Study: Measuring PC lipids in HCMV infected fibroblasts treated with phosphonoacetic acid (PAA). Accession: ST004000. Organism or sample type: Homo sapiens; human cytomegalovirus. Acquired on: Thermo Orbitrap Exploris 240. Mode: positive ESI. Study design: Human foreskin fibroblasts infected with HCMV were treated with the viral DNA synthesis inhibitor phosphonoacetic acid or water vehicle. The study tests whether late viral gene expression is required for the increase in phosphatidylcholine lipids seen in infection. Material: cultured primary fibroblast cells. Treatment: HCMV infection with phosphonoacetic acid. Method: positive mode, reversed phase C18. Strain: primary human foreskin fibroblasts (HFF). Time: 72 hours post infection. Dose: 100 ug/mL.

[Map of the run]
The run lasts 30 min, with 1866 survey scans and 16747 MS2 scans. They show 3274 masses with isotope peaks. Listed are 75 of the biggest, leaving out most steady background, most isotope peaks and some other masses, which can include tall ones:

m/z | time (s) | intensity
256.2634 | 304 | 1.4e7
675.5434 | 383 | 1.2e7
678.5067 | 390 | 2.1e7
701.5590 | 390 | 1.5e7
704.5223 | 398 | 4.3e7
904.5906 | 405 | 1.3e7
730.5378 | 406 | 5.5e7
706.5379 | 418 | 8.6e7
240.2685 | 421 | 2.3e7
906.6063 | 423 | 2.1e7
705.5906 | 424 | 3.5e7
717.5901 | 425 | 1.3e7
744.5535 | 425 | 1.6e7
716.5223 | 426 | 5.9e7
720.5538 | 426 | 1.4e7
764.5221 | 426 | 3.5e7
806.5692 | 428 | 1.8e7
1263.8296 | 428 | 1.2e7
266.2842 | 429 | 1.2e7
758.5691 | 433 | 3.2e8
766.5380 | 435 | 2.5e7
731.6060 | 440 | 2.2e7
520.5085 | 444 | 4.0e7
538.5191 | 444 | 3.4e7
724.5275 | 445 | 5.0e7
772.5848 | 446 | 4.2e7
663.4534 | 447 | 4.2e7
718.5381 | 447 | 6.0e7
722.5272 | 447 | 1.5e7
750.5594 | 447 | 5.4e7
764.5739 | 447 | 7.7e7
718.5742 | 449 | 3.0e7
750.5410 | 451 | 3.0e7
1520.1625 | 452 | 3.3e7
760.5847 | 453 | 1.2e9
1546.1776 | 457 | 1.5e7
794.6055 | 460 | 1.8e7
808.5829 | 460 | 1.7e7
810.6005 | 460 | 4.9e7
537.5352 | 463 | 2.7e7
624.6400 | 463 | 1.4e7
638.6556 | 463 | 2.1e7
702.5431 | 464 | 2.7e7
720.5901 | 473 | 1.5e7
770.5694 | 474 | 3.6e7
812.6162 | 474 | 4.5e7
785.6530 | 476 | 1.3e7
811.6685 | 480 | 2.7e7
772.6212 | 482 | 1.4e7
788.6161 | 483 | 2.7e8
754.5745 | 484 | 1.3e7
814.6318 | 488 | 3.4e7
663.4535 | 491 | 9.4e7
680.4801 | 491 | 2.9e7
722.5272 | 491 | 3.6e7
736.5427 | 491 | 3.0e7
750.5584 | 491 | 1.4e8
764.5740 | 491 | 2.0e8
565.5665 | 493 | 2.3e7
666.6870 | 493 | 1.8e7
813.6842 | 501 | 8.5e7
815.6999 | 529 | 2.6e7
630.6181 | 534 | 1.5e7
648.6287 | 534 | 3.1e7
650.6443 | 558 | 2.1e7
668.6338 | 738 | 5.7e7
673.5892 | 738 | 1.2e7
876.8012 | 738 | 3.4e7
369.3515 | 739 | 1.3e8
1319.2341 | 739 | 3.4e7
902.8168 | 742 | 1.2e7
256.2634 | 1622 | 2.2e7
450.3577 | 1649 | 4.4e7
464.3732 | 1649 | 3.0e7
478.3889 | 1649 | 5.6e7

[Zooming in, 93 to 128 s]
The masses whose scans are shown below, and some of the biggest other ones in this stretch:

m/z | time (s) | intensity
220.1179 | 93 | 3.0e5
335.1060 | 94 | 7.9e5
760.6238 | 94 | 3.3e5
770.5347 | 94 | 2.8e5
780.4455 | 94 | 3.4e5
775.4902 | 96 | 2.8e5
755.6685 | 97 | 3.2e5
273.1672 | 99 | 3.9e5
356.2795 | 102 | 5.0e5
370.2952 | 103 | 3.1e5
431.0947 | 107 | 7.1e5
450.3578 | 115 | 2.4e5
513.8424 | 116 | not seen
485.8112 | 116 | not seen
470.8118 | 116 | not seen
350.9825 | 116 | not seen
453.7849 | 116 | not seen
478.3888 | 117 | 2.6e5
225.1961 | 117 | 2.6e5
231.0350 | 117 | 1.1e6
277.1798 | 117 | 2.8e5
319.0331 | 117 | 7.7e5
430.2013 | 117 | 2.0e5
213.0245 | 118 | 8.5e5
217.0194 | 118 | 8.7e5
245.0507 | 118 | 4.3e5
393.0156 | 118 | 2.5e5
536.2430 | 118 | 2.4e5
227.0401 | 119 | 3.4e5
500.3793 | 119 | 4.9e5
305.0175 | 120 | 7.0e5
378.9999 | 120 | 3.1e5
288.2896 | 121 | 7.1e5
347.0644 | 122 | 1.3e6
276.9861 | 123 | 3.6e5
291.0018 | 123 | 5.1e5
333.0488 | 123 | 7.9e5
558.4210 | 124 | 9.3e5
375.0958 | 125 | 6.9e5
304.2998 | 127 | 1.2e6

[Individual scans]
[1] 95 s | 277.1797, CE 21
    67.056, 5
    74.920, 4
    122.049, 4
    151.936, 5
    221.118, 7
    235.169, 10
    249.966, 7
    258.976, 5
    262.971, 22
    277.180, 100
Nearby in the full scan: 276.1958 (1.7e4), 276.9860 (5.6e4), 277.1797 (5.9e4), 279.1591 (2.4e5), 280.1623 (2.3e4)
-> Best ion formula, uncertain: C17H25O3+. This scan alone may not settle the call.

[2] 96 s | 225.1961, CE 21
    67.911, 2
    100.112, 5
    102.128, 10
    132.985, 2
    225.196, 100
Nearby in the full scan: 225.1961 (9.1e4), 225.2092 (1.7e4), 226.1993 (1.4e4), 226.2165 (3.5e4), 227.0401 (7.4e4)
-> C13H25N2O+; most likely C13H24N2O as [M+H]+. No structure assigned. Confidence 0.70.
Assigned peaks:
100.112 = C6H14N+ (loss of C7H11NO)
102.128 = C6H16N+ (loss of C7H9NO)
225.196 = C13H25N2O+ precursor

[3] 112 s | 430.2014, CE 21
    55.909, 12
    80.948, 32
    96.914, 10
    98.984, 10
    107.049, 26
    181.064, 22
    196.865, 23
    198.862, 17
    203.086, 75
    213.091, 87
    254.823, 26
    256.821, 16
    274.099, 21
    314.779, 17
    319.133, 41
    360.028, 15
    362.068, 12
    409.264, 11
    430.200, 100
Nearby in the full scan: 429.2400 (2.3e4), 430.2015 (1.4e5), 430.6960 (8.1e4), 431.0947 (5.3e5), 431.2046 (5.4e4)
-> Best ion formula, uncertain: C27H28NO4+. Confidence 0.51.
Assigned peaks:
107.049 = C7H7O+
181.064 = C13H9O+
203.086 = C16H11+
213.091 = C14H13O2+
274.099 = C19H14O2+•
319.133 = C21H19O3+ (loss of C6H9NO)
430.200 = C27H28NO4+ precursor

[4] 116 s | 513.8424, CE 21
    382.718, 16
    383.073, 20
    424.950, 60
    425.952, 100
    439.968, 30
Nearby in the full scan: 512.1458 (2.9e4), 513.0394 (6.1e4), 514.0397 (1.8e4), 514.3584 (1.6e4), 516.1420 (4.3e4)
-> Likely inorganic or metal-containing ion. Confidence 0.65.

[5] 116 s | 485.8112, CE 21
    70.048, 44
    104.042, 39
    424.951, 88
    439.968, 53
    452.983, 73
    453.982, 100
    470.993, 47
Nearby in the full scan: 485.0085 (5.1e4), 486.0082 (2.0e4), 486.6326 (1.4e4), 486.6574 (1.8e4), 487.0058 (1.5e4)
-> Likely inorganic or metal-containing ion. Confidence 0.65.

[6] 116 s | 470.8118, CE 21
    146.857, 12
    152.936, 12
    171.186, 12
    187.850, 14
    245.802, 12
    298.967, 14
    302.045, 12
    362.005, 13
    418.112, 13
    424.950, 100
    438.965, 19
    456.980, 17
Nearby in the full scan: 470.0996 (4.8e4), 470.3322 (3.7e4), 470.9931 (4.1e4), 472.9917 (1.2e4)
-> Likely inorganic or metal-containing ion. Confidence 0.65.

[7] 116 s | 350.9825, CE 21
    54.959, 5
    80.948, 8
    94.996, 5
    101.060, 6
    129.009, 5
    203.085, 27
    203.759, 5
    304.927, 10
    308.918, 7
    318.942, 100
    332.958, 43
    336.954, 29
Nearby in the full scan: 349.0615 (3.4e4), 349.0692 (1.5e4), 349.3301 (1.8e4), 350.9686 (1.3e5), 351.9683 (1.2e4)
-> Likely inorganic or metal-containing ion. Confidence 0.80.

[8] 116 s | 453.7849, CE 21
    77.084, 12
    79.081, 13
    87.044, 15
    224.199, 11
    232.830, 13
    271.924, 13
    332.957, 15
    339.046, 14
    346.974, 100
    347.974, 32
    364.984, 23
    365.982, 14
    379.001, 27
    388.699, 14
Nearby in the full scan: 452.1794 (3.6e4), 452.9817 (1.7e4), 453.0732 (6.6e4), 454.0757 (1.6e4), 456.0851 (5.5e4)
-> Likely inorganic or metal-containing ion. Confidence 0.80.

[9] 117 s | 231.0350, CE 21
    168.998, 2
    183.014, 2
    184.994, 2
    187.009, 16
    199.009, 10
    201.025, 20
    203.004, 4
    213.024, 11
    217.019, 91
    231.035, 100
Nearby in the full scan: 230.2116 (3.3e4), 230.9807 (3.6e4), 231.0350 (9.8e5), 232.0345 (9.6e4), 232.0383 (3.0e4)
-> Likely metal adduct ion. Confidence 0.51.

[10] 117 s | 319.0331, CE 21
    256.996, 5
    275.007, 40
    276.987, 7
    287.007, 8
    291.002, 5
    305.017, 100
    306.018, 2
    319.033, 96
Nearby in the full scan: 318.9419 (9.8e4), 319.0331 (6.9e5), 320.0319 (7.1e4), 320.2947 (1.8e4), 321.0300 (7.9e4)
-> Candidate ion formulas, none certain: C8H15O11S+, score 0.52; C16H16BrO2+, score 0.40. If C8H15O11S+: fragments: 305.017 C7H13O11S+, 291.002 C6H11O11S+, 287.007 C7H11O10S+, 276.987 C5H9O11S+, 275.007 C6H11O10S+, 256.996 C6H9O9S+. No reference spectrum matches.

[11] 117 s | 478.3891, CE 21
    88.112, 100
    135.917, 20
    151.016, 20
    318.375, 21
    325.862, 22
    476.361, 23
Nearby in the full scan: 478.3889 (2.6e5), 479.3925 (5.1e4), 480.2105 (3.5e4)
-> Best ion formula, uncertain: C29H52NO4+.

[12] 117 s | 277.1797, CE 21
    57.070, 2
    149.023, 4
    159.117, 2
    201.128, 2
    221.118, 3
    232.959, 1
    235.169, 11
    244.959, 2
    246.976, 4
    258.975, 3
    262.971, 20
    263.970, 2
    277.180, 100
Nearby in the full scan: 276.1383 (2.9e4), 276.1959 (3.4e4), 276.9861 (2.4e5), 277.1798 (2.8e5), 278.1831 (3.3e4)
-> Precursor loses C2H2O to 235.169, C4H8 to 221.118. No confident formula. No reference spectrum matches.

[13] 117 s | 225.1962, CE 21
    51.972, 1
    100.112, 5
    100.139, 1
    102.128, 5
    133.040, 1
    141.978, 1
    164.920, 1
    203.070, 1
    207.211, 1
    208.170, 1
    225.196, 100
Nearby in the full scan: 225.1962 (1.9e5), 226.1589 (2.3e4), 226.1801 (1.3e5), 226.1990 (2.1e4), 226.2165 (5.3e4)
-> [M+H]+ of C13H24N2O; best candidate, uncertain: Dicyclohexylurea, O=C(NC1CCCCC1)NC1CCCCC1. Confidence 0.53.
Assigned peaks:
100.112 = C6H14N+ (loss of C7H11NO)
102.128 = C6H16N+ (loss of C7H9NO)
208.170 = C13H22NO+ (loss of NH3)
225.196 = C13H25N2O+ precursor
Ranked candidates for C13H24N2O [M+H]+:
53% Dicyclohexylurea, O=C(NC1CCCCC1)NC1CCCCC1
47% other

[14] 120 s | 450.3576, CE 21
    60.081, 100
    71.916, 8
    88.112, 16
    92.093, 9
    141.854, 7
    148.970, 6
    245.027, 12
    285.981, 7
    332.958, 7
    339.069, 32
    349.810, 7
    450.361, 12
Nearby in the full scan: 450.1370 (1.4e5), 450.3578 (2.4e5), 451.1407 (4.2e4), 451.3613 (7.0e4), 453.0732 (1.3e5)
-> Best ion formula, uncertain: C27H48NO4+. This scan alone may not settle the call. Confidence 0.79.
Assigned peaks:
60.081 = C3H10N+
88.112 = C5H14N+
450.361 = C27H48NO4+ precursor

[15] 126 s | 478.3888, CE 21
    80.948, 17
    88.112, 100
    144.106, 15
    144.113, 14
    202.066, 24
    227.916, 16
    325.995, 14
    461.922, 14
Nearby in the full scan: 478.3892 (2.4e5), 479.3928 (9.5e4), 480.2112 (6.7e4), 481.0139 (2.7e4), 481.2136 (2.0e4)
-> Best ion formula, uncertain: C29H52NO4+.

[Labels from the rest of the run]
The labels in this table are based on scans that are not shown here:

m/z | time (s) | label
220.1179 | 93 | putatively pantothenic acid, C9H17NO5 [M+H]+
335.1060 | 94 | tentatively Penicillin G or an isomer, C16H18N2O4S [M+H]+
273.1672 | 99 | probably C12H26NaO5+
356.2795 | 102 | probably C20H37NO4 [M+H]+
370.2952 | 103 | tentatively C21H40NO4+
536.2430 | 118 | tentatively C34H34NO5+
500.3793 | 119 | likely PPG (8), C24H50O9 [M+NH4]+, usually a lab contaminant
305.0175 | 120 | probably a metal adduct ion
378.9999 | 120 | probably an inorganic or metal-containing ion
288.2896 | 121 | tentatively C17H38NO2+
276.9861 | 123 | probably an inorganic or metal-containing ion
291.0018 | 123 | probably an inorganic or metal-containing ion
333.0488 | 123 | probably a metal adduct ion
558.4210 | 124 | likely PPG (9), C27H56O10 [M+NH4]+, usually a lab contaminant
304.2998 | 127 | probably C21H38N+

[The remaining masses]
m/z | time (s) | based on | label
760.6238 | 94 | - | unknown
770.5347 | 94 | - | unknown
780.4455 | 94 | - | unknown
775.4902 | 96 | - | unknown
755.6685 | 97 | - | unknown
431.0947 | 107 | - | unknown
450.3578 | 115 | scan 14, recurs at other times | tentatively C27H48NO4+ (perhaps background, or a peak's tail)
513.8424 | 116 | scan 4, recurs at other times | probably an inorganic or metal-containing ion (not in the survey scan, so doubtful) (perhaps background, or a peak's tail)
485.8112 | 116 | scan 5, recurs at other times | probably an inorganic or metal-containing ion (not in the survey scan, so doubtful) (perhaps background, or a peak's tail)
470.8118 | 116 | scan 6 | probably an inorganic or metal-containing ion (not in the survey scan, so doubtful)
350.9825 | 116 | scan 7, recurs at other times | probably an inorganic or metal-containing ion (not in the survey scan, so doubtful) (perhaps background, or a peak's tail)
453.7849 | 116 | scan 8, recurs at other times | probably an inorganic or metal-containing ion (not in the survey scan, so doubtful) (perhaps background, or a peak's tail)
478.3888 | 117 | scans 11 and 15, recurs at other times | tentatively C29H52NO4+ (perhaps background, or a peak's tail)
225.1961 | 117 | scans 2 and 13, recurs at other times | tentatively Dicyclohexylurea, C13H24N2O [M+H]+, usually a lab contaminant (perhaps background, or a peak's tail)
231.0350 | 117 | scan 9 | probably a metal adduct ion
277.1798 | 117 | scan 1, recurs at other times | tentatively C17H25O3+ (perhaps background, or a peak's tail)
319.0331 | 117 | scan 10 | unknown
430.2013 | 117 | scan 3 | tentatively C27H28NO4+
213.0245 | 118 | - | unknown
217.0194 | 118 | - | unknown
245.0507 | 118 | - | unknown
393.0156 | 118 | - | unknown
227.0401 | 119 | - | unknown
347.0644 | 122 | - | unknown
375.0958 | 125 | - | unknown